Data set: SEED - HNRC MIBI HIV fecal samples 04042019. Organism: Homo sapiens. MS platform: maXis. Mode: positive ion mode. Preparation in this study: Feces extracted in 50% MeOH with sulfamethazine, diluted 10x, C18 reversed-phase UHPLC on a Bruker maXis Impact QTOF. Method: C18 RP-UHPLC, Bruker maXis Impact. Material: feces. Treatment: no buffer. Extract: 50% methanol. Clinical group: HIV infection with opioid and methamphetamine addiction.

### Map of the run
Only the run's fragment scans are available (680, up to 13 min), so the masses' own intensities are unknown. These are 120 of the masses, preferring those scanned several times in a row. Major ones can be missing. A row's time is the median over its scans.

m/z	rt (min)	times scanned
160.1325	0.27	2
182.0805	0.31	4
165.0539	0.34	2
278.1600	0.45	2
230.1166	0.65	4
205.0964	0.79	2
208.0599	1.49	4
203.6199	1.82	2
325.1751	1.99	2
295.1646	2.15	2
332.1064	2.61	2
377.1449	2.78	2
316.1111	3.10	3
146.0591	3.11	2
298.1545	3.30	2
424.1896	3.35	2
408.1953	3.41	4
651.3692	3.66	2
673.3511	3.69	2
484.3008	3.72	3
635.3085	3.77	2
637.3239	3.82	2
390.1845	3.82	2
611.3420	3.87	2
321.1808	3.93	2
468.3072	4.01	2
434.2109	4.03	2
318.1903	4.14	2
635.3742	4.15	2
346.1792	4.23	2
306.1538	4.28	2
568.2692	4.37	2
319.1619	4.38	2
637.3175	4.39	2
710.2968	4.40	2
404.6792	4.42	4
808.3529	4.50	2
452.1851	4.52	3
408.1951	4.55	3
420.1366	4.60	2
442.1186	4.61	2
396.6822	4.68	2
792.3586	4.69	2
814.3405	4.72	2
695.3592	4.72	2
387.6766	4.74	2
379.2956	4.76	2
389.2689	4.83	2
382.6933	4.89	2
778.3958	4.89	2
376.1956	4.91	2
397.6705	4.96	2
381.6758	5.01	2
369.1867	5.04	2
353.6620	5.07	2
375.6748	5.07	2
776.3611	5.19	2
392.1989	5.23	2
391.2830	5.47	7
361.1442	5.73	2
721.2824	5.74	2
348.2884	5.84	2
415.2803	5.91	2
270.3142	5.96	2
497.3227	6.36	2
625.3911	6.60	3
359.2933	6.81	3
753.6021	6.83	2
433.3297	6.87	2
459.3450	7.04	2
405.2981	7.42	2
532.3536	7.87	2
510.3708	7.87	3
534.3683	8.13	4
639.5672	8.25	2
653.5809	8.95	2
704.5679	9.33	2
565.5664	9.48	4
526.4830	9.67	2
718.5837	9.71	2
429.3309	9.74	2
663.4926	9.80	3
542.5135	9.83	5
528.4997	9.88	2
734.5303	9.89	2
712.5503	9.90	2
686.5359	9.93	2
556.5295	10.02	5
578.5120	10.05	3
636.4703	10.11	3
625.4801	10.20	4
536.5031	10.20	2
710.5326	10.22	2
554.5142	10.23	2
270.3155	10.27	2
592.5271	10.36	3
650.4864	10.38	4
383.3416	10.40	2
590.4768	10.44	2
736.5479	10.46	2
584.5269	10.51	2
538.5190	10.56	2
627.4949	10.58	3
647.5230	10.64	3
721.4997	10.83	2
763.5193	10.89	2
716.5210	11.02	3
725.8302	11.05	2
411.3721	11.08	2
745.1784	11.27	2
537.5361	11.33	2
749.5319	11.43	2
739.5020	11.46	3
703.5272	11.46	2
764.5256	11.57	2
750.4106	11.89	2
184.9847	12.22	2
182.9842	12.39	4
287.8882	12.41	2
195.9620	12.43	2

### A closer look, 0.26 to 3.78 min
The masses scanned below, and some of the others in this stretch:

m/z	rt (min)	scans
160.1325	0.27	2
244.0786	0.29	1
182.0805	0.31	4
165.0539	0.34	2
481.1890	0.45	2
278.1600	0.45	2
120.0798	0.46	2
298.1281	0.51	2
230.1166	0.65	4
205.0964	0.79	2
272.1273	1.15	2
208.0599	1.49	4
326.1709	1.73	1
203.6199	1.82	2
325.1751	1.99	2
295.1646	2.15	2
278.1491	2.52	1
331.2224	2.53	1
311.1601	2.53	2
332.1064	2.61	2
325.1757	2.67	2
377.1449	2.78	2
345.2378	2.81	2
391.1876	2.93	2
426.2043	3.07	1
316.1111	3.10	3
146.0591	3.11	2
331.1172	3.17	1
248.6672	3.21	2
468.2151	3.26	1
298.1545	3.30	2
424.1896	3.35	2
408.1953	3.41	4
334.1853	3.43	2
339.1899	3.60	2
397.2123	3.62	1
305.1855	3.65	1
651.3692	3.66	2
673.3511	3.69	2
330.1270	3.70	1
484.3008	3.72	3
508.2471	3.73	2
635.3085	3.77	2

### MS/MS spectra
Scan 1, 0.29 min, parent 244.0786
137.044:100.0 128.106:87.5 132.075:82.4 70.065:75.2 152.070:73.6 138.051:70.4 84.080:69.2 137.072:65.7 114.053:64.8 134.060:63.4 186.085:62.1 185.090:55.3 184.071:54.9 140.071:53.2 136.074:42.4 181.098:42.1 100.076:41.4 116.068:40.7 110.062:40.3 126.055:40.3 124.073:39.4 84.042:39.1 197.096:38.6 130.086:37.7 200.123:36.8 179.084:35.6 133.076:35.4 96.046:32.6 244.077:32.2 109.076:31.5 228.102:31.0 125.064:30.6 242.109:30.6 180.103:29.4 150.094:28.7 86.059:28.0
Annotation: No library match. No confident formula. Low-mass fragments fit 109.076 C6H9N2+, 86.059 C4H8NO+, 84.080 C5H10N+, 70.065 C4H8N+.

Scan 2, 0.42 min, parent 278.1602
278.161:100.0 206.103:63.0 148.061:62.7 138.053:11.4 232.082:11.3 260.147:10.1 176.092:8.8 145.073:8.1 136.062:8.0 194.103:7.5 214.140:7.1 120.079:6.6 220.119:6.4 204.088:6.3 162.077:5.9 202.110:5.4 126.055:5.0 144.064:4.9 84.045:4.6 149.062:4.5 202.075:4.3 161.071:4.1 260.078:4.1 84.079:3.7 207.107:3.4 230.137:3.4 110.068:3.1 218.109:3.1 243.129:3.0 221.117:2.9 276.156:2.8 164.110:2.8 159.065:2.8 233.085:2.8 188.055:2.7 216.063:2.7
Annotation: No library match. Tentative formulas, best first: C12H24NO6+, score 0.74. Top candidate: [M+H]+ of C12H23NO6. Assuming C12H24NO6+: assigned product ions: 260.147 C12H22NO5+, 230.137 C11H20NO4+, 206.103 C8H16NO5+, 176.092 C7H14NO4+, 159.065 C7H11O4+, 148.061 C5H10NO4+, 144.064 C6H10NO3+, 138.053 C7H8NO2+, 126.055 C6H8NO2+, 120.079 C8H10N+, 84.045 C4H6NO+. Neutral losses: H2O to 260.147.

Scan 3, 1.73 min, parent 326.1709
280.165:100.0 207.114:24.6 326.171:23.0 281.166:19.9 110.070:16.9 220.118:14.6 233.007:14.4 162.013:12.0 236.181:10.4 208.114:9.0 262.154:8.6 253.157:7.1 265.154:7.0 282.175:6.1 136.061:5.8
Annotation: Ion C15H24N3O5+, likely [M+H]+ of C15H23N3O5; structure open. Confidence 0.78. Class: Carboxylic acids and derivatives.
Assigned peaks:
  m/z 110.070 C5H8N3+
  m/z 162.013 C3H4N3O5+
  m/z 220.118 C9H18NO5+
  m/z 262.154 C14H20N3O2+
  m/z 265.154 C14H21N2O3+
  m/z 280.165 C14H22N3O3+
  m/z 326.171 C15H24N3O5+ (precursor)
Possible structures for C15H23N3O5 [M+H]+ (probability):
  O=C(O)CCCCCCCC(=O)NC(Cc1cnc[nH]1)C(=O)O (in silico), p=20%
  not listed, p=80%

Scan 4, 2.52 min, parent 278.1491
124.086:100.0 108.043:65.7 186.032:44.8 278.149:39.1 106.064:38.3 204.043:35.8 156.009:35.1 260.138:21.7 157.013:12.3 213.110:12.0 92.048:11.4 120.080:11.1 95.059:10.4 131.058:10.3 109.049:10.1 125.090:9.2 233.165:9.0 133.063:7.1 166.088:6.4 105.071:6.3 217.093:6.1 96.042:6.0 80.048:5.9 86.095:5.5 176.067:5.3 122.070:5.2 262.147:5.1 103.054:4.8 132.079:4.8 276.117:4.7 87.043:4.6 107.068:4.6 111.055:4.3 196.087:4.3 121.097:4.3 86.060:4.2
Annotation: Best ion formula, uncertain: C14H20N3O3+. Another ion of the same compound would help confirm this. Confidence 0.58.
Assigned peaks:
  m/z 80.048 C5H6N+
  m/z 86.060 C4H8NO+
  m/z 86.095 C5H12N+
  m/z 87.043 C4H7O2+
  m/z 92.048 C6H6N+
  m/z 95.059 C5H7N2+
  m/z 103.054 C8H7+
  m/z 105.071 C8H9+
  m/z 106.064 C7H8N+
  m/z 108.043 C6H6NO+
  m/z 111.055 C5H7N2O+
  m/z 120.080 C8H10N+
  m/z 121.097 C4H13N2O2+
  m/z 122.070 C6H8N3+
  m/z 124.086 C6H10N3+
  m/z 131.058 C8H7N2+
  m/z 132.079 C9H10N+
  m/z 133.063 C9H9O+
  m/z 196.087 C12H10N3+
  m/z 260.138 C14H18N3O2+
  m/z 278.149 C14H20N3O3+ (precursor)

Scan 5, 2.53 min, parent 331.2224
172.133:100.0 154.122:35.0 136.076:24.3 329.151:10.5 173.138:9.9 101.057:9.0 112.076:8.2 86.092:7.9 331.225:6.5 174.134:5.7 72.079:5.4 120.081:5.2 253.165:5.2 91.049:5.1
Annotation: Ion C16H31N2O5+, likely [M+H]+ of C16H30N2O5; structure open. A better scan would help confirm this. Confidence 0.92.
Assigned peaks:
  m/z 91.049 C2H7N2O2+
  m/z 112.076 C6H10NO+
  m/z 120.081 C8H10N+
  m/z 136.076 C8H10NO+
  m/z 154.122 C9H16NO+
  m/z 172.133 C9H18NO2+

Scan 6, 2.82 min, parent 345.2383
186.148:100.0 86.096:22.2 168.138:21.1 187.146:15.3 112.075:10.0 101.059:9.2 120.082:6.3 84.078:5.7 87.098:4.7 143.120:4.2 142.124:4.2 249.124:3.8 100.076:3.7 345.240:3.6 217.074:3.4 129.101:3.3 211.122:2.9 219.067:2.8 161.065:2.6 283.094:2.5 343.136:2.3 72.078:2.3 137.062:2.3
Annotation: Ion C17H33N2O5+, likely [M+H]+ of C17H32N2O5; structure open. Confidence 0.77. Class: Carboxylic acids and derivatives.
Assigned peaks:
  m/z 86.096 C5H12N+
  m/z 101.059 C5H9O2+
  m/z 112.075 C6H10NO+
  m/z 168.138 C10H18NO+
  m/z 186.148 C10H20NO2+
  m/z 187.146 C14H19+
  m/z 345.240 C17H33N2O5+ (precursor)

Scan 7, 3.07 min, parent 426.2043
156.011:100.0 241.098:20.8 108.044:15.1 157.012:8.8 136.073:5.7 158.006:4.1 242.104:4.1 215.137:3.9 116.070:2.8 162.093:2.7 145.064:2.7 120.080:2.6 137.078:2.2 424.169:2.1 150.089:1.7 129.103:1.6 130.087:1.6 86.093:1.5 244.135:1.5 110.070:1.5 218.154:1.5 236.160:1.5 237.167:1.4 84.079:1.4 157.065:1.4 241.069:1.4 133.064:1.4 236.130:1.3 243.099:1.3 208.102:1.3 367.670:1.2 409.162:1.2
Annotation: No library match. Tentative formulas, best first: C20H32N3O5S+, score 0.08.

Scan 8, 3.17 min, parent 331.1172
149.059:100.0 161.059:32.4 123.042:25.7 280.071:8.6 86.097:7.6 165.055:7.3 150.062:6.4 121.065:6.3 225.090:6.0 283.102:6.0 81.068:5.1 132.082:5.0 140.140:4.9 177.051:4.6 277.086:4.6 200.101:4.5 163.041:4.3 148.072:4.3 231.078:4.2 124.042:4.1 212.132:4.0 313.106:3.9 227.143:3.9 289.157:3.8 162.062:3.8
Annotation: Ion C18H19O6+, likely [M+H]+ of C18H18O6; structure open. Confidence 0.95.
Assigned peaks:
  m/z 81.068 C6H9+
  m/z 121.065 C8H9O+
  m/z 123.042 C7H7O2+
  m/z 149.059 C9H9O2+
  m/z 161.059 C10H9O2+
  m/z 165.055 C9H9O3+
  m/z 225.090 C15H13O2+
  m/z 231.078 C17H11O+
  m/z 277.086 C18H13O3+
Possible structures for C18H18O6 [M+H]+ (probability):
  3,4-bis[(3,4-dihydroxyphenyl)methyl]oxolan-2-one, O=C1OCC(Cc2ccc(O)c(O)c2)C1Cc1ccc(O)c(O)c1, p=13%
  O=C1OCC(Cc2cc(O)cc(O)c2)C1Cc1cc(O)cc(O)c1 (in silico), p=6%
  not listed, p=81%

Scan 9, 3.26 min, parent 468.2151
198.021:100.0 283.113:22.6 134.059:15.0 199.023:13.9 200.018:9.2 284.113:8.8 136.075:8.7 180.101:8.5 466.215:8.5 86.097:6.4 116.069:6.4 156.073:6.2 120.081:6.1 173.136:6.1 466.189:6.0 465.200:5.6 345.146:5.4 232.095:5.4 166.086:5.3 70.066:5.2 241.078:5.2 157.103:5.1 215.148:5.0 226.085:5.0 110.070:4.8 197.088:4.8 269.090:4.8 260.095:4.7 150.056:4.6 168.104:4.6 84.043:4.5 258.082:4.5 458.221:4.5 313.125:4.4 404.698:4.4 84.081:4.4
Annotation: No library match. No confident formula. Low-mass fragments fit 120.081 C8H10N+, 116.069 C5H10NO2+, 86.097 C5H12N+, 70.066 C4H8N+.

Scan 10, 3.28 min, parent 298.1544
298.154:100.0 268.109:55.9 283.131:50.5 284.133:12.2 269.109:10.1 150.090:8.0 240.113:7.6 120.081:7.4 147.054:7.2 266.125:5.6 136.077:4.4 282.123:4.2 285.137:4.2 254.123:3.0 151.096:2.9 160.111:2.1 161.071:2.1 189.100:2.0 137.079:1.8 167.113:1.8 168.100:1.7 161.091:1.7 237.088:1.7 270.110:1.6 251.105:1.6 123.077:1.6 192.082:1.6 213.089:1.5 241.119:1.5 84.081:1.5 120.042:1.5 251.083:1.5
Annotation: Tentatively COc1ccc2nc(Cc3ncc(C)c(OC)c3C)[nH]c2c1 (C17H19N3O2, [M+H]+). Confidence 0.51.
Assigned peaks:
  m/z 120.081 C8H10N+
  m/z 147.054 C8H7N2O+
  m/z 150.090 C9H12NO+
  m/z 266.125 C16H16N3O+
  m/z 268.109 C15H14N3O2+
  m/z 282.123 C16H16N3O2+
  m/z 298.154 C17H20N3O2+ (precursor)
Possible structures for C17H19N3O2 [M+H]+ (probability):
  COc1ccc2nc(Cc3ncc(C)c(OC)c3C)[nH]c2c1, p=51%
  C=C1C(C)=C(OC)C(C)=CN1c1nc2ccc(OC)cc2[nH]1, p=16%
  COc1ccc2c(c1)=NC(C)(c1ncc(C)c(OC)c1C)N=2, p=4%
  not listed, p=29%

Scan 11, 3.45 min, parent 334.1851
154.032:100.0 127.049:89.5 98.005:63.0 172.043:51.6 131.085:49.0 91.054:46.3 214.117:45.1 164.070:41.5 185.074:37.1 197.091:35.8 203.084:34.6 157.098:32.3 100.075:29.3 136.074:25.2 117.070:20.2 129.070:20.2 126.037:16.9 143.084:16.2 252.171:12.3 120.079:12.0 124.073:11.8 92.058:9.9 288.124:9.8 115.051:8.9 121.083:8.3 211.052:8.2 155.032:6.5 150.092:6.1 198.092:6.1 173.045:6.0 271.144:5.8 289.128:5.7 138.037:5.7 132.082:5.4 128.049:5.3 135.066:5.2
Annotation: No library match. No confident formula. Low-mass fragments fit 131.085 C10H11+, 129.070 C10H9+, 117.070 C9H9+, 91.054 C7H7+.

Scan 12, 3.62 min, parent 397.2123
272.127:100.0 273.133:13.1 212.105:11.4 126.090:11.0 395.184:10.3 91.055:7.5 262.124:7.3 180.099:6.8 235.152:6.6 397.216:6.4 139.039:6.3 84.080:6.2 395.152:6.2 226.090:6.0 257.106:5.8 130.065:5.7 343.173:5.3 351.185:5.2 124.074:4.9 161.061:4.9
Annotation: Best ion formula, uncertain: C23H29N2O4+. Confidence 0.75.
Assigned peaks:
  m/z 84.080 C5H10N+
  m/z 91.055 C7H7+
  m/z 124.074 C7H10NO+
  m/z 126.090 C7H12NO+
  m/z 130.065 C9H8N+
  m/z 139.039 C7H7O3+
  m/z 212.105 C14H14NO+
  m/z 272.127 C16H18NO3+

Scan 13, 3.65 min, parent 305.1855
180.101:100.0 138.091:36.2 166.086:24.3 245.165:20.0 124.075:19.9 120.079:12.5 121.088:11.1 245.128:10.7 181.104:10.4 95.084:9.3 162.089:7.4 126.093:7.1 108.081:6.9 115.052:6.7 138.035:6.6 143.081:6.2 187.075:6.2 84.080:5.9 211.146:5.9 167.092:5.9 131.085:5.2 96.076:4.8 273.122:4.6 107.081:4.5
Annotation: Composition C17H25N2O3+; not identified further. Confidence 0.98.
Assigned peaks:
  m/z 84.080 C5H10N+
  m/z 95.084 C7H11+
  m/z 107.081 C3H11N2O2+
  m/z 108.081 C7H10N+
  m/z 120.079 C8H10N+
  m/z 124.075 C7H10NO+
  m/z 131.085 C10H11+
  m/z 138.091 C8H12NO+
  m/z 143.081 C6H11N2O2+
  m/z 162.089 C10H12NO+
  m/z 166.086 C9H12NO2+
  m/z 180.101 C10H14NO2+
  m/z 187.075 C12H11O2+
  m/z 211.146 C16H19+
  m/z 245.128 C14H17N2O2+
  m/z 245.165 C15H21N2O+

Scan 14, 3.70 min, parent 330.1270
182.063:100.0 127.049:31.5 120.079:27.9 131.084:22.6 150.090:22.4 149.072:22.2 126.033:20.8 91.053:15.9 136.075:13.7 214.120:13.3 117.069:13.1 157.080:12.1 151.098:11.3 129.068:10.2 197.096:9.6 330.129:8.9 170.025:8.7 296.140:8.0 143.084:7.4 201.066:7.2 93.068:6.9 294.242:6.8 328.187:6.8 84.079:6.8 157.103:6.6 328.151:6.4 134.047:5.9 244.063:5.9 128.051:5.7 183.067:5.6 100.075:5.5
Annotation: Likely Ufiprazole, COc1ccc2nc(SCc3ncc(C)c(OC)c3C)[nH]c2c1 (C17H19N3O2S, [M+H]+). Confidence 0.81. Class: Benzimidazoles.
Assigned peaks:
  m/z 84.079 C5H10N+
  m/z 91.053 C7H7+
  m/z 100.075 C5H10NO+
  m/z 117.069 C9H9+
  m/z 120.079 C8H10N+
  m/z 127.049 C5H7N2O2+
  m/z 129.068 C10H9+
  m/z 131.084 C10H11+
  m/z 136.075 C8H10NO+
  m/z 143.084 C11H11+
  m/z 149.072 C5H13N2OS+
  m/z 150.090 C9H12NO+
  m/z 170.025 C7H8NO2S+
  m/z 182.063 C9H12NOS+
  m/z 197.096 C14H13O+
  m/z 201.066 C11H9N2O2+
  m/z 214.120 C14H16NO+
  m/z 296.140 C17H18N3O2+
Possible structures for C17H19N3O2S [M+H]+ (probability):
  Ufiprazole, COc1ccc2nc(SCc3ncc(C)c(OC)c3C)[nH]c2c1, p=81%
  COc1ccc2c(c1)ncn2SCc1ncc(C)c(OC)c1C, p=3%
  COc1c(C)cnc(CSc2nc3ccccc3n2OC)c1C, p=3%
  not listed, p=13%

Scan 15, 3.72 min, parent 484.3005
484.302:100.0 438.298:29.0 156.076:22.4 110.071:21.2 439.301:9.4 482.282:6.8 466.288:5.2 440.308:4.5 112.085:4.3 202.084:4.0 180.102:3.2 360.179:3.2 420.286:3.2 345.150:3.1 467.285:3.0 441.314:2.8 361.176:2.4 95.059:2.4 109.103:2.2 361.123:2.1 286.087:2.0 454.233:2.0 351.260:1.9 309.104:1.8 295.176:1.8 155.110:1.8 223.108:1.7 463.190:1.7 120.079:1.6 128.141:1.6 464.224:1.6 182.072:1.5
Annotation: Ion C24H42N3O7+, likely [M+H]+ of C24H41N3O7; structure open. A better scan would help confirm this. Confidence 0.77.
Assigned peaks:
  m/z 95.059 C5H7N2+
  m/z 110.071 C5H8N3+
  m/z 112.085 C5H10N3+
  m/z 120.079 C8H10N+
  m/z 156.076 C6H10N3O2+
  m/z 180.102 C10H14NO2+
  m/z 202.084 C12H12NO2+
  m/z 420.286 C23H38N3O4+
  m/z 440.308 C23H42N3O5+
  m/z 466.288 C24H40N3O6+
  m/z 484.302 C24H42N3O7+ (precursor)

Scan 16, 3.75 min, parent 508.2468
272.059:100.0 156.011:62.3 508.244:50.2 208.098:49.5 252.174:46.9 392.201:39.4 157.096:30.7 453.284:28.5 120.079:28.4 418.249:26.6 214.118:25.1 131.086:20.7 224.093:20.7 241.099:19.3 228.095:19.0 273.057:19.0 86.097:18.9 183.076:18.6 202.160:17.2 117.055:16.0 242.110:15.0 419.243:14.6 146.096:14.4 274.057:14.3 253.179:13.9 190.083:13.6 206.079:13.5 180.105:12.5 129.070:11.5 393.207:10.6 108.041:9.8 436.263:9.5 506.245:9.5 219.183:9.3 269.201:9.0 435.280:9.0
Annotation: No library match. No confident formula. Low-mass fragments fit 146.096 C10H12N+, 86.097 C5H12N+.

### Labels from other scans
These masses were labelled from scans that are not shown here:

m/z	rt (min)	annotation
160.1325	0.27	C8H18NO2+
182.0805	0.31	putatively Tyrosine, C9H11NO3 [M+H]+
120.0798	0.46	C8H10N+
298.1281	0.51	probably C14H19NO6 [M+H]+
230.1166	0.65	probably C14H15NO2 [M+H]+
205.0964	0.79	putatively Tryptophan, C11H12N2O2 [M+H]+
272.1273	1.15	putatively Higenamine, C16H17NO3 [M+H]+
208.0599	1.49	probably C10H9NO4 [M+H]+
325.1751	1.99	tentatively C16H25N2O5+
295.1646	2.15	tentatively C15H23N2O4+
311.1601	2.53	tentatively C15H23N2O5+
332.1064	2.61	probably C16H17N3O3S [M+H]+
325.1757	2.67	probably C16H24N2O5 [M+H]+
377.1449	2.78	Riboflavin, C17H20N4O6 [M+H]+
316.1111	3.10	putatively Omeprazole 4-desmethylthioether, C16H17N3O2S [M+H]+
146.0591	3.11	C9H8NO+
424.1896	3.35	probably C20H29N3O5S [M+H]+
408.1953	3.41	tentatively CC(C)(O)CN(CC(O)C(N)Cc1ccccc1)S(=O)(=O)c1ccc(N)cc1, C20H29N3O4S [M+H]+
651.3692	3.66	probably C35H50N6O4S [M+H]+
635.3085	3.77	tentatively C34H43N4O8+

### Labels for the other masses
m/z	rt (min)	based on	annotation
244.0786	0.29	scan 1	unassigned
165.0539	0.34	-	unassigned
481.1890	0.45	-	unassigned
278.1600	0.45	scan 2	unassigned
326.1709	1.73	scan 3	probably C15H23N3O5 [M+H]+
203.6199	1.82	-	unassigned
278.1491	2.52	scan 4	tentatively C14H20N3O3+
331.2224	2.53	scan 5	probably C16H30N2O5 [M+H]+
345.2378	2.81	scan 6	probably C17H32N2O5 [M+H]+
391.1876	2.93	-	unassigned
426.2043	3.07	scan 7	unassigned
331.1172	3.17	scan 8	probably C18H18O6 [M+H]+
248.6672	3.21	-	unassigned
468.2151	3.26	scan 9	unassigned
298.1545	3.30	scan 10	tentatively COc1ccc2nc(Cc3ncc(C)c(OC)c3C)[nH]c2c1, C17H19N3O2 [M+H]+
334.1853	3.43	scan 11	unassigned
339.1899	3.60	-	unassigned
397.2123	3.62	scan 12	tentatively C23H29N2O4+
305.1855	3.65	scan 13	C17H25N2O3+
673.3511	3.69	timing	probably [M+Na]+ of the molecule that gives 651.3692 (C35H50N6O4S)
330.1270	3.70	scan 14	likely Ufiprazole, C17H19N3O2S [M+H]+
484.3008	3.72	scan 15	probably C24H41N3O7 [M+H]+
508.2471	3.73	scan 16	unassigned

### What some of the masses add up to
- At 3.66 min, 2 masses probably come from one molecule, C35H50N6O4S: 651.3692 [M+H]+ and 673.3511 [M+Na]+.